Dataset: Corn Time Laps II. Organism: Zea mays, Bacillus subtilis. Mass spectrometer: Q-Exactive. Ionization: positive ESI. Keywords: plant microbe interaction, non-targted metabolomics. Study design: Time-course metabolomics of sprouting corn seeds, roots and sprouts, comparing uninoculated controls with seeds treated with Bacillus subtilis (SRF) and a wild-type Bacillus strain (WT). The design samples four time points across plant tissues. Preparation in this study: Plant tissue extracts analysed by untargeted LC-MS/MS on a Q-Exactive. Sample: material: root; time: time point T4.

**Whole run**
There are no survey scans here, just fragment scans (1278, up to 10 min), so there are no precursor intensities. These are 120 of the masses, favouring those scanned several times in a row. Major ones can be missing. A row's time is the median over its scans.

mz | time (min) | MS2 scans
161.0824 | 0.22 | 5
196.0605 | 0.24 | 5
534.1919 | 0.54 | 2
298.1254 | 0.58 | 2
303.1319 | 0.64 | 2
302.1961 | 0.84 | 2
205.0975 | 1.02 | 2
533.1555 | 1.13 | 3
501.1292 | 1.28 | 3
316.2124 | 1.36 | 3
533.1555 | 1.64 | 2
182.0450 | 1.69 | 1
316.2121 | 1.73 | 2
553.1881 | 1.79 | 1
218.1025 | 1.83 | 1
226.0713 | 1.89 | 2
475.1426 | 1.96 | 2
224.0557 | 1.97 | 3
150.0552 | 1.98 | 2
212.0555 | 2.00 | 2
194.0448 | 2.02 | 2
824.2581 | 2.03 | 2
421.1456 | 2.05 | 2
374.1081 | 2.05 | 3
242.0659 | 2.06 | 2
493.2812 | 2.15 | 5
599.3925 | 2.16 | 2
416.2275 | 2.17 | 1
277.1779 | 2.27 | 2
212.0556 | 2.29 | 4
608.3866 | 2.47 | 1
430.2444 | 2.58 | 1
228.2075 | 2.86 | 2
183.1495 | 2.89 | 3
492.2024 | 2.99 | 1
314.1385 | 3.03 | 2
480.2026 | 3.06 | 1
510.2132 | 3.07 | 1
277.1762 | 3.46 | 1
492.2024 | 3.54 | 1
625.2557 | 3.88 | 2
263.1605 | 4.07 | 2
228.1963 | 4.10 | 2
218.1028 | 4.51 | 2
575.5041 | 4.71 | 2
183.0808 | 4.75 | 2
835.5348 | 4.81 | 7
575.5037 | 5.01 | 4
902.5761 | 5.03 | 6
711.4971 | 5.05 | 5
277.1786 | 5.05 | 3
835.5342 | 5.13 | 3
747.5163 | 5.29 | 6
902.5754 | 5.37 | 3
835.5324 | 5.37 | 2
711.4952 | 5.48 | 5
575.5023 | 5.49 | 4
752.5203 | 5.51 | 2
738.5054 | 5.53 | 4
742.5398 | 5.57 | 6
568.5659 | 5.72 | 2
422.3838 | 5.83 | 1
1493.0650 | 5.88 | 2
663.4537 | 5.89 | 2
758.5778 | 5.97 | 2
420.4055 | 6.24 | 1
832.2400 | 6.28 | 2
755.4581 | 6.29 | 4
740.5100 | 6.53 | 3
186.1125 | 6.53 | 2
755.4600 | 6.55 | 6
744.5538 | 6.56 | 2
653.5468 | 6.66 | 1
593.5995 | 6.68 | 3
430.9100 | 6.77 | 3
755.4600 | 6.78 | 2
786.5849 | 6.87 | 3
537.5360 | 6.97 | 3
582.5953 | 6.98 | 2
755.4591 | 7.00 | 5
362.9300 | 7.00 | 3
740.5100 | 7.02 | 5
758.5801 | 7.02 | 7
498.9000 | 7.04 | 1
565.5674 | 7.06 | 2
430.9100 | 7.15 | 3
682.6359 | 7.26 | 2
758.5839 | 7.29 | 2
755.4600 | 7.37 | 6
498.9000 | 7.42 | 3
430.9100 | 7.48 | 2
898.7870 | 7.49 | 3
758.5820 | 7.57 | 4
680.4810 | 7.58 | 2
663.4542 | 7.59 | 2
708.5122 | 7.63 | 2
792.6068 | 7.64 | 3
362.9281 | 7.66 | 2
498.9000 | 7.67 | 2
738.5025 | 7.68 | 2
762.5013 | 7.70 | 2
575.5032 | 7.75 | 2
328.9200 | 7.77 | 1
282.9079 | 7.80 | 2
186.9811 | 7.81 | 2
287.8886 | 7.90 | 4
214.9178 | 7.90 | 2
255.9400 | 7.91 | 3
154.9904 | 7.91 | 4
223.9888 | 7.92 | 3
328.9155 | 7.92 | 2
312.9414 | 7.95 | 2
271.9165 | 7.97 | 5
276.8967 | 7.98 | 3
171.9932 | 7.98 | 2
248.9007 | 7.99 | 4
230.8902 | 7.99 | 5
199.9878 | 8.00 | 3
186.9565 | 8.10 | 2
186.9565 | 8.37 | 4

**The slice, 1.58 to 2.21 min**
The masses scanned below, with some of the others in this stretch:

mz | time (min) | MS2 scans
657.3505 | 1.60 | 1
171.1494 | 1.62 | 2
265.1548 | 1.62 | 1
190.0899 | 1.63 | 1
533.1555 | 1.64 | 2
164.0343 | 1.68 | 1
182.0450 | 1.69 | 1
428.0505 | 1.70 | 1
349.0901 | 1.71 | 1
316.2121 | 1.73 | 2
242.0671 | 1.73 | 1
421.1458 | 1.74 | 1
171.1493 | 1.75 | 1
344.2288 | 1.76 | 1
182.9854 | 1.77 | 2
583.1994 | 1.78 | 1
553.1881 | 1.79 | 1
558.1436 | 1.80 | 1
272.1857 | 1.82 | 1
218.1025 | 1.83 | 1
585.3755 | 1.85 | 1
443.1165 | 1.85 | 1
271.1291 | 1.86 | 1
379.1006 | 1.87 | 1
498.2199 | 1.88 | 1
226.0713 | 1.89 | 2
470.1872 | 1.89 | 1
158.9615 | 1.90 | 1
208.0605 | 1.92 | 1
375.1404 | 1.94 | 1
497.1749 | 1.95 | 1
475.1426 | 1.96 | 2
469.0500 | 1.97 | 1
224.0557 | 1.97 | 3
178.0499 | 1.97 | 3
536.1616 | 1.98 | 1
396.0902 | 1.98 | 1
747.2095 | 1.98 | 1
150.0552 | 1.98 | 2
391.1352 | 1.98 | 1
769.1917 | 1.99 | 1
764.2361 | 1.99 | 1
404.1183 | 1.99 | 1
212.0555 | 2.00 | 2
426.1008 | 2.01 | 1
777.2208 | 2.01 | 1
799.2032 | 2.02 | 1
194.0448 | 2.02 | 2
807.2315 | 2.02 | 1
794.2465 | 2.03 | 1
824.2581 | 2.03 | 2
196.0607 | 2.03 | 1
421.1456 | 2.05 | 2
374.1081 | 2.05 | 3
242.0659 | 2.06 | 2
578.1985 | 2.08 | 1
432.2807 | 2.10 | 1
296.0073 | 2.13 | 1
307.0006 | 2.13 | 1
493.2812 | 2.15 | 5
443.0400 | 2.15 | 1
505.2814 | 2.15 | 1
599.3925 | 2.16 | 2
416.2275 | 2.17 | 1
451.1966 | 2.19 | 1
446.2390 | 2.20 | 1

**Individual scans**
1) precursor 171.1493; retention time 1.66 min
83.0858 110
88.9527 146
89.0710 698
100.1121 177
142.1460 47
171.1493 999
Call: Ion C9H19N2O+, likely [M+H]+ of C9H18N2O; structure open. Confidence 0.93.
Fragment ions: 83.0858: C6H11+ loss of C3H8N2O; 89.0710: C3H9N2O+ loss of C6H10; 100.1121: C6H14N+ loss of C3H5NO; 171.1493: precursor
Possible structures for C9H18N2O [M+H]+ (probability): 0.04 2-amino-N-cyclohexylpropanamide, CC(N)C(=O)NC1CCCCC1; 0.04 2-(methylamino)-N-(1-methylcyclopentyl)acetamide, CNCC(=O)NC1(C)CCCC1; 0.04 1-Cyclohexyl-3-ethylurea, CCNC(=O)NC1CCCCC1; 0.88 none of these

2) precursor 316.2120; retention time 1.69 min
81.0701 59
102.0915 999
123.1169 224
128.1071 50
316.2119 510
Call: Ion C16H30NO5+, likely [M+H]+ of C16H29NO5; structure open. Confidence 0.91. Likely class: Fatty Acyls.
Fragment ions: 81.0701: C6H9+; 102.0915: C5H12NO+; 123.1169: C9H15+ loss of C7H15NO5; 128.1071: C7H14NO+ loss of C9H16O4; 316.2119: precursor
Possible structures for C16H29NO5 [M+H]+ (probability): 0.11 COC(=O)CCC(=O)OCCN1C(C)(C)CC(O)CC1(C)C; 0.03 CC1(C)CC(OC(=O)CCCC(=O)O)CC(C)(C)N1CCO (in silico); 0.03 COC(=O)CCC(=O)OC1CC(C)(C)N(CCO)C(C)(C)C1 (in silico); 0.83 none of these

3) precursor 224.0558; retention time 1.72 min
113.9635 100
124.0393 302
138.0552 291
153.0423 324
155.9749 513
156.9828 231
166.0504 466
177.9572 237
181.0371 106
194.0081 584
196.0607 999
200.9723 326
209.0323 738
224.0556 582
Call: Tentative composition C10H10NO5+. Confidence 0.81.
Fragment ions: 124.0393: C6H6NO2+ loss of C4H4O3; 138.0552: C7H8NO2+ loss of C3H2O3; 153.0423: C7H7NO3+•; 166.0504: C8H8NO3+ loss of C2H2O2; 181.0371: C8H7NO4+•; 196.0607: C9H10NO4+ loss of CO; 209.0323: C9H7NO5+•; 224.0556: precursor

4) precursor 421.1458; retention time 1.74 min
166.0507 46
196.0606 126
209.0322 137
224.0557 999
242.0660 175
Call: Ion C16H25N2O11+, likely [M+NH4]+ of C16H21NO11; structure open. Confidence 0.99.
Fragment ions: 166.0507: C8H8NO3+; 196.0606: C9H10NO4+; 209.0322: C9H7NO5+•; 224.0557: C10H10NO5+ loss of C6H15NO6; 242.0660: C10H12NO6+ loss of C6H13NO5

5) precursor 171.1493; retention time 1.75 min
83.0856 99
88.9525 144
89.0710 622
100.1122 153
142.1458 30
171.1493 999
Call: Ion C9H19N2O+, likely [M+H]+ of C9H18N2O; structure open. Confidence 0.92.
Fragment ions: 83.0856: C6H11+ loss of C3H8N2O; 89.0710: C3H9N2O+ loss of C6H10; 100.1122: C6H14N+ loss of C3H5NO; 171.1493: precursor
Possible structures for C9H18N2O [M+H]+ (probability): 0.04 2-amino-N-cyclohexylpropanamide, CC(N)C(=O)NC1CCCCC1; 0.04 2-(methylamino)-N-(1-methylcyclopentyl)acetamide, CNCC(=O)NC1(C)CCCC1; 0.04 1-Cyclohexyl-3-ethylurea, CCNC(=O)NC1CCCCC1; 0.88 none of these

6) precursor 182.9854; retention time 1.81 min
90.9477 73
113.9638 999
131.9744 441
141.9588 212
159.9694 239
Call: Reads as inorganic or metal-containing ion. Confidence 0.80.

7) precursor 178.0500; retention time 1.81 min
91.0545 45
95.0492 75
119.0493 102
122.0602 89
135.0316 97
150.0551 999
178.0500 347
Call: Ion C9H8NO3+, likely [M+H]+ of C9H7NO3; structure open. Confidence 0.81.
Fragment ions: 91.0545: C7H7+ loss of C2HNO3; 95.0492: C6H7O+ loss of C3HNO2; 119.0493: C8H7O+ loss of CHNO2; 122.0602: C7H8NO+ loss of C2O2; 150.0551: C8H8NO2+ loss of CO; 178.0500: precursor
Possible structures for C9H7NO3 [M+H]+ (probability): 0.18 5-Methoxyisatin, COc1ccc2c(c1)C(=O)C(=O)N2; 0.82 none of these

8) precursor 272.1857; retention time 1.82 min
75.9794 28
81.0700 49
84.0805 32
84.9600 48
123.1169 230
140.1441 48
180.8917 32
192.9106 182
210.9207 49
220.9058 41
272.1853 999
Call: Ion C14H26NO4+, likely [M+H]+ of C14H25NO4; structure open. Confidence 0.81.
Fragment ions: 81.0700: C6H9+ loss of C8H17NO4; 84.0805: C5H10N+ loss of C9H16O4; 123.1169: C9H15+ loss of C5H11NO4; 140.1441: C9H18N+ loss of C5H8O4; 272.1853: precursor

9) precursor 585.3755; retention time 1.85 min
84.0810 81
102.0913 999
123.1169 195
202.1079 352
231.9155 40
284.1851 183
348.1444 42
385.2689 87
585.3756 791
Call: Tentative composition C30H53N2O9+. Confidence 0.69.
Fragment ions: 84.0810: C5H10N+; 102.0913: C5H12NO+; 123.1169: C9H15+; 202.1079: C9H16NO4+; 284.1851: C15H26NO4+; 385.2689: C20H37N2O5+; 585.3756: precursor
Possible structures for C30H52N2O9 [M+H]+ (probability): 0.10 CC1(C)CC(OC(=O)CCC(=O)OC2CC(C)(C)N(CCOC(=O)CCC(=O)O)C(C)(C)C2)CC(C)(C)N1CCO (in silico); 0.90 none of these

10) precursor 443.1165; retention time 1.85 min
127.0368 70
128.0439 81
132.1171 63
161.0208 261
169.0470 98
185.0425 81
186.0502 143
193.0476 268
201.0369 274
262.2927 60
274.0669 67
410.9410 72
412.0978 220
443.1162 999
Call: Ion C17H24NaO12+, likely [M+Na]+ of C17H24O12; structure open. Confidence 0.73.
Fragment ions: 127.0368: C4H8NaO3+; 161.0208: C7H6NaO3+; 169.0470: C6H10NaO4+; 185.0425: C6H10NaO5+; 193.0476: C8H10NaO4+; 201.0369: C6H10NaO6+; 412.0978: C16H21NaO11+•; 443.1162: precursor

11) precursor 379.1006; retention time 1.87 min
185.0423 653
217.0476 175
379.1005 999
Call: Ion C16H20NaO9+, likely [M+Na]+ of C16H20O9; structure open. Confidence 0.88.
Fragment ions: 185.0423: C6H10NaO5+ loss of C10H10O4; 217.0476: C10H10NaO4+ loss of C6H10O5; 379.1005: precursor

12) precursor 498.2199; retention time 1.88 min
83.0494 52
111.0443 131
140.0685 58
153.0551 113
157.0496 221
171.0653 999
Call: Ion C20H36NO13+, likely [M+NH4]+ of C20H32O13; structure open. Confidence 0.83.
Fragment ions: 83.0494: C5H7O+; 111.0443: C6H7O2+; 153.0551: C8H9O3+; 157.0496: C7H9O4+; 171.0653: C8H11O4+

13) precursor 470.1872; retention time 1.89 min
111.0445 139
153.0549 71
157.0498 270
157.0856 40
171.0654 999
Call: Ion C18H32NO13+, likely [M+NH4]+ of C18H28O13; structure open. Confidence 0.90.
Fragment ions: 111.0445: C6H7O2+; 153.0549: C8H9O3+; 157.0498: C7H9O4+; 157.0856: C8H13O3+; 171.0654: C8H11O4+

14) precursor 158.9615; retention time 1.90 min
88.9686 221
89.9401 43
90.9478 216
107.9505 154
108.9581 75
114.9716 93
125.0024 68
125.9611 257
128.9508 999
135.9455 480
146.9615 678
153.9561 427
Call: Reads as salt cluster ion. Confidence 0.80.

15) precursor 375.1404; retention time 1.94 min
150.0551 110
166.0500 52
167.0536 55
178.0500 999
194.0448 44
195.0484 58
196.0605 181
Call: Tentatively HMBOA + O-Hex, COc1ccc2c(c1)OC(OC1OC(CO)C(O)C(O)C1O)C(=O)N2 or a related isomer (C15H19NO9, [M+NH4]+). Confidence 0.70.
Fragment ions: 150.0551: C8H8NO2+; 166.0500: C8H8NO3+; 178.0500: C9H8NO3+ loss of C6H15NO6; 194.0448: C9H8NO4+ loss of C6H15NO5; 196.0605: C9H10NO4+ loss of C6H13NO5

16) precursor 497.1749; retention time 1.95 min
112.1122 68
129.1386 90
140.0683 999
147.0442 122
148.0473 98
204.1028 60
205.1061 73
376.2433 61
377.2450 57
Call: Small ions: 129.1386 C7H17N2+, 112.1122 C7H14N+. No formula scored well. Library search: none.

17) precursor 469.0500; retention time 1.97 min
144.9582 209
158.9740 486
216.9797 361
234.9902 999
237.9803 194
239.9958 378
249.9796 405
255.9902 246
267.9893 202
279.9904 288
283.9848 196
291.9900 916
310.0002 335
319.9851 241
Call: Likely iron adduct ion: FeC12H21N4O12+. Confidence 0.74.

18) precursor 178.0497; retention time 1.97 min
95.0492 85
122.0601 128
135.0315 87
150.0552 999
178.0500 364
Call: The ion is C9H8NO3+. Confidence 1.00.
Fragment ions: 95.0492: C6H7O+ loss of C3HNO2; 122.0601: C7H8NO+ loss of C2O2; 150.0552: C8H8NO2+ loss of CO; 178.0500: precursor

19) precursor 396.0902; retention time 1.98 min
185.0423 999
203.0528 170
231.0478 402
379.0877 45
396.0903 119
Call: Likely DIMBOA + O-Hex, COc1ccc2c(c1)OC(OC1OC(CO)C(O)C(O)C1O)C(=O)N2O or a close isomer (C15H19NO10, [M+Na]+). Confidence 0.86.
Fragment ions: 185.0423: C6H10NaO5+; 203.0528: C6H12NaO6+ loss of C9H7NO4; 231.0478: C7H12NaO7+ loss of C8H7NO3; 396.0903: precursor

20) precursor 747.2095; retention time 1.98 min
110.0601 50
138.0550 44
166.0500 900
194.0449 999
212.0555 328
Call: Tentative composition C30H39N2O20+. Confidence 0.88.
Fragment ions: 110.0601: C6H8NO+; 138.0550: C7H8NO2+; 166.0500: C8H8NO3+; 194.0449: C9H8NO4+; 212.0555: C9H10NO5+

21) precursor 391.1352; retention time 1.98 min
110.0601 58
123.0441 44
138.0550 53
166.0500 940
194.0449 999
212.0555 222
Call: Elutes with scan 19, and the two masses fit one molecule, C15H19NO10, as [M+Na]+ there and [M+NH4]+ here. Likely DIMBOA + O-Hex, COc1ccc2c(c1)OC(OC1OC(CO)C(O)C(O)C1O)C(=O)N2O or a close isomer (C15H19NO10, [M+NH4]+). Confidence 0.90.
Fragment ions: 110.0601: C6H8NO+; 123.0441: C7H7O2+; 138.0550: C7H8NO2+; 166.0500: C8H8NO3+; 194.0449: C9H8NO4+ loss of C6H15NO6; 212.0555: C9H10NO5+ loss of C6H13NO5

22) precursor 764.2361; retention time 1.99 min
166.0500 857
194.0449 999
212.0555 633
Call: Tentatively DIMBOA + O-Hex, COc1ccc2c(c1)OC(OC1OC(CO)C(O)C(O)C1O)C(=O)N2O or a related isomer (C15H19NO10, [2M+NH4]+). Another ion of the same compound would help confirm this. Confidence 0.54.
Fragment ions: 166.0500: C8H8NO3+; 194.0449: C9H8NO4+; 212.0555: C9H10NO5+

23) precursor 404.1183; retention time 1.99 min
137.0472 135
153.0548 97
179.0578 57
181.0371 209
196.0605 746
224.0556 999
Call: Tentatively COc1ccc2c(c1OC)OC(OC1OC(CO)C(O)C(O)C1O)C(=O)N2O or a related isomer (C16H21NO11, [M+H]+). Confidence 0.58. Likely class: Organooxygen compounds.
Fragment ions: 137.0472: C7H7NO2+•; 153.0548: C8H9O3+; 181.0371: C8H7NO4+•; 196.0605: C9H10NO4+; 224.0556: C10H10NO5+ loss of C6H12O6

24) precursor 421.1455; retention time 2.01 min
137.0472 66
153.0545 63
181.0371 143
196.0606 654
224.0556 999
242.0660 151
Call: Appears at about the same time as scan 23, and together they fit one molecule, C16H21NO11, as [M+H]+ there and [M+NH4]+ here. Likely COc1ccc2c(c1OC)OC(OC1OC(CO)C(O)C(O)C1O)C(=O)N2O or a close isomer (C16H21NO11, [M+NH4]+). Confidence 0.72.
Fragment ions: 153.0545: C8H9O3+; 181.0371: C8H7NO4+•; 196.0606: C9H10NO4+; 224.0556: C10H10NO5+ loss of C6H15NO6; 242.0660: C10H12NO6+ loss of C6H13NO5

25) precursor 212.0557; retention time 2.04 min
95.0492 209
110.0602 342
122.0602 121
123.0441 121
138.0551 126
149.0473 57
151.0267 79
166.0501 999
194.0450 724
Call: The ion is C9H10NO5+. Confidence 1.00.
Fragment ions: 95.0492: C6H7O+ loss of C3H3NO4; 110.0602: C6H8NO+ loss of C3H2O4; 122.0602: C7H8NO+ loss of C2H2O4; 123.0441: C7H7O2+ loss of C2H3NO3; 138.0551: C7H8NO2+ loss of C2H2O3; 166.0501: C8H8NO3+ loss of CH2O2; 194.0450: C9H8NO4+ loss of H2O

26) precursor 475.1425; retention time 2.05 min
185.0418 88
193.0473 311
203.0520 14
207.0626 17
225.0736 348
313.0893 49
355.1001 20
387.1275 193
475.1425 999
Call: Appears at about the same time as scan 13, and the two masses fit one molecule, C18H28O13, as [M+NH4]+ there and [M+Na]+ here. So this ion is probably C18H28NaO13+.
Fragment ions: 185.0418: C6H10NaO5+; 193.0473: C8H10NaO4+; 203.0520: C6H12NaO6+; 207.0626: C9H12NaO4+; 225.0736: C9H14NaO5+; 313.0893: C12H18NaO8+ loss of C6H10O5; 355.1001: C14H20NaO9+ loss of C4H8O4; 475.1425: precursor

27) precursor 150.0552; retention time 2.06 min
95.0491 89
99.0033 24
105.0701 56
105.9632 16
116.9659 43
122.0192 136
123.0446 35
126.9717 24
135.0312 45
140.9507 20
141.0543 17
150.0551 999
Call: Tentative composition C8H8NO2+.

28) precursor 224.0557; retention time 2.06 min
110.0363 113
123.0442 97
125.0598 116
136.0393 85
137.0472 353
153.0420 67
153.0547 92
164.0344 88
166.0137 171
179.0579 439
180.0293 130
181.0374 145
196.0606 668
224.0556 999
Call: The ion is C10H10NO5+. Confidence 1.00.
Fragment ions: 110.0363: C6H6O2+•; 123.0442: C7H7O2+ loss of C3H3NO3; 125.0598: C7H9O2+ loss of C3HNO3; 136.0393: C7H6NO2+ loss of C3H4O3; 137.0472: C7H7NO2+•; 153.0547: C8H9O3+ loss of C2HNO2; 164.0344: C8H6NO3+ loss of C2H4O2; 166.0137: C7H4NO4+ loss of C3H6O; 179.0579: C9H9NO3+•; 180.0293: C8H6NO4+ loss of C2H4O; 181.0374: C8H7NO4+•; 196.0606: C9H10NO4+ loss of CO; 224.0556: precursor

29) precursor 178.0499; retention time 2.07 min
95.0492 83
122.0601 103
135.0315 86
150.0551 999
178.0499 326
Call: The ion is C9H8NO3+. Confidence 1.00.
Fragment ions: 95.0492: C6H7O+ loss of C3HNO2; 122.0601: C7H8NO+ loss of C2O2; 150.0551: C8H8NO2+ loss of CO; 178.0499: precursor

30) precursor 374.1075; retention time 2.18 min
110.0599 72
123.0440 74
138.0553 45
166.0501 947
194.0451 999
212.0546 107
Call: Elutes with scan 19, and together they fit one molecule, C15H19NO10, as [M+Na]+ there and [M+H]+ here. C15H19NO10, [M+H]+: DIMBOA + O-Hex or an isomer (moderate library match). COc1ccc2c(c1)OC(OC1OC(CO)C(O)C(O)C1O)C(=O)N2O.
Fragment ions: 110.0599: C6H8NO+; 138.0553: C7H8NO2+; 166.0501: C8H8NO3+; 194.0451: C9H8NO4+ loss of C6H12O6

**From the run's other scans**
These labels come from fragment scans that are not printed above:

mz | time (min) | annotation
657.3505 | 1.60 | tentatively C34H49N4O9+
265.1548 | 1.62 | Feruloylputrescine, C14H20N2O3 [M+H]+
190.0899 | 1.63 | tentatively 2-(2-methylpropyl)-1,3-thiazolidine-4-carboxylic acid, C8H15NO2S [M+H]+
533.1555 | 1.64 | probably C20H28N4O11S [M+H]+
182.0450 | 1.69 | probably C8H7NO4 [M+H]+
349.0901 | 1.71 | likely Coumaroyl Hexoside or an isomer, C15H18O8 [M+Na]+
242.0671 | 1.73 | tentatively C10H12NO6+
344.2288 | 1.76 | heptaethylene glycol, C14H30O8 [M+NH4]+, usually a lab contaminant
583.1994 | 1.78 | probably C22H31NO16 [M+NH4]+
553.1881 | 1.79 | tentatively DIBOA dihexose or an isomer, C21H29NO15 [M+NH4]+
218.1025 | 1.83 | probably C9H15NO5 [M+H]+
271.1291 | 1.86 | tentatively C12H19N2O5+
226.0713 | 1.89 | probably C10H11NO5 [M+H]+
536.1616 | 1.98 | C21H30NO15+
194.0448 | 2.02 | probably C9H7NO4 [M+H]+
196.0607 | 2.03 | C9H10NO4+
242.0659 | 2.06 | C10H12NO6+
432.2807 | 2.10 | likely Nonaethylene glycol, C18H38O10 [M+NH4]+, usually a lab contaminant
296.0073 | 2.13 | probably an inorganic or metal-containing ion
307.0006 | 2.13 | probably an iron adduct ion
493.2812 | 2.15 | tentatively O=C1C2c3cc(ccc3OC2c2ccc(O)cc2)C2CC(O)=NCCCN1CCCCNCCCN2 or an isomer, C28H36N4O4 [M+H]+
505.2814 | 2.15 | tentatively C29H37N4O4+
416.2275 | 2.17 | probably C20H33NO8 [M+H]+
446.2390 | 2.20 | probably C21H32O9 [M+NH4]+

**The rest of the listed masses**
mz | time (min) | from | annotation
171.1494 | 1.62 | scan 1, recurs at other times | probably C9H18N2O [M+H]+ (perhaps background, or a peak's tail)
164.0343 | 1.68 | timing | probably [M+H-H2O]+ of the molecule that gives 182.0450 (C8H7NO4)
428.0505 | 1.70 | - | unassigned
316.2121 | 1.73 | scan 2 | probably C16H29NO5 [M+H]+
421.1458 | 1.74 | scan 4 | probably C16H21NO11 [M+NH4]+
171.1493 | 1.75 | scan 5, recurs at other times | probably C9H18N2O [M+H]+ (perhaps background, or a peak's tail)
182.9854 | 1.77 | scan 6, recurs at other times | probably an inorganic or metal-containing ion (perhaps background, or a peak's tail)
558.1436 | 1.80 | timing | probably [M+Na]+ of the molecule that gives 553.1881 (tentatively DIBOA dihexose or an isomer)
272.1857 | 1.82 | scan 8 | probably C14H25NO4 [M+H]+
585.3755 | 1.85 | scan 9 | tentatively C30H53N2O9+
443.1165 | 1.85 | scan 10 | probably C17H24O12 [M+Na]+
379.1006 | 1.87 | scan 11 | probably C16H20O9 [M+Na]+
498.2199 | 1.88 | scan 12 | probably C20H32O13 [M+NH4]+
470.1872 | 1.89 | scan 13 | probably C18H28O13 [M+NH4]+
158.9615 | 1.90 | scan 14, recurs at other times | probably a salt cluster ion (perhaps background, or a peak's tail)
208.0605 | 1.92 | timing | probably [M+H-H2O]+ of the molecule that gives 226.0713 (C10H11NO5)
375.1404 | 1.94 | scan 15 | tentatively HMBOA + O-Hex or an isomer, C15H19NO9 [M+NH4]+
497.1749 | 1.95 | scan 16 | unassigned
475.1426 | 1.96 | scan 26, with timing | probably [M+Na]+ of the molecule that gives 470.1872 (C18H28O13)
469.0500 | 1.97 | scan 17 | probably an iron adduct ion
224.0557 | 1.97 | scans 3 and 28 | tentatively C10H10NO5+
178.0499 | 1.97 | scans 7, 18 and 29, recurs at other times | probably C9H7NO3 [M+H]+ (perhaps background, or a peak's tail)
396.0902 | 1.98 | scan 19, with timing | probably [M+Na]+ of the molecule that gives 391.1352 (likely DIMBOA + O-Hex or an isomer)
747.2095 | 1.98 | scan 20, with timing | probably [2M+H]+ of the molecule that gives 391.1352 (likely DIMBOA + O-Hex or an isomer)
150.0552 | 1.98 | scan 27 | tentatively C8H8NO2+
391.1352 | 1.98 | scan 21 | likely DIMBOA + O-Hex or an isomer, C15H19NO10 [M+NH4]+
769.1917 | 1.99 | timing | probably [2M+Na]+ of the molecule that gives 391.1352 (likely DIMBOA + O-Hex or an isomer)
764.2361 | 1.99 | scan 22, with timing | probably [2M+NH4]+ of the molecule that gives 391.1352 (likely DIMBOA + O-Hex or an isomer)
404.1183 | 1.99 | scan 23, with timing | probably [M+H]+ of the molecule that gives 421.1456 (C16H21NO11)
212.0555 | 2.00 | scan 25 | C9H10NO5+
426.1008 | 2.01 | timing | probably [M+Na]+ of the molecule that gives 421.1456 (C16H21NO11)
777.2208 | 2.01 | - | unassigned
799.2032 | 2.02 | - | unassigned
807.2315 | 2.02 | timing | probably [2M+H]+ of the molecule that gives 421.1456 (C16H21NO11)
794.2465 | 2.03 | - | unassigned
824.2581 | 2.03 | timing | probably [2M+NH4]+ of the molecule that gives 421.1456 (C16H21NO11)
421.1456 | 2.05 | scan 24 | likely COc1ccc2c(c1OC)OC(OC1OC(CO)C(O)C(O)C1O)C(=O)N2O or an isomer, C16H21NO11 [M+NH4]+
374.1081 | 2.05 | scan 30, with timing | probably [M+H]+ of the molecule that gives 391.1352 (likely DIMBOA + O-Hex or an isomer)
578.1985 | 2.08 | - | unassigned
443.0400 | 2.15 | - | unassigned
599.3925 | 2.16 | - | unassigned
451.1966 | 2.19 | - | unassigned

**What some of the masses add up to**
- At 1.69 min, 2 masses probably come from one molecule, C8H7NO4: 182.0450 [M+H]+ and 164.0343 [M+H-H2O]+.
- At 1.79 min, 2 masses probably come from one molecule, tentatively DIBOA dihexose or an isomer (C21H29NO15): 553.1881 [M+NH4]+ and 558.1436 [M+Na]+.
- At 1.89 min, 2 masses probably come from one molecule, C10H11NO5: 226.0713 [M+H]+ and 208.0605 [M+H-H2O]+.
- At 1.89 min, 2 masses probably come from one molecule, C18H28O13: 470.1872 [M+NH4]+ and 475.1426 [M+Na]+.
- At 1.98 min, 6 masses probably come from one molecule, likely DIMBOA + O-Hex or an isomer (C15H19NO10): 391.1352 [M+NH4]+, 374.1081 [M+H]+, 396.0902 [M+Na]+, 747.2095 [2M+H]+, 769.1917 [2M+Na]+ and 764.2361 [2M+NH4]+.
- At 2.05 min, 5 masses probably come from one molecule, likely COc1ccc2c(c1OC)OC(OC1OC(CO)C(O)C(O)C1O)C(=O)N2O or an isomer (C16H21NO11): 421.1456 [M+NH4]+, 404.1183 [M+H]+, 426.1008 [M+Na]+, 807.2315 [2M+H]+ and 824.2581 [2M+NH4]+.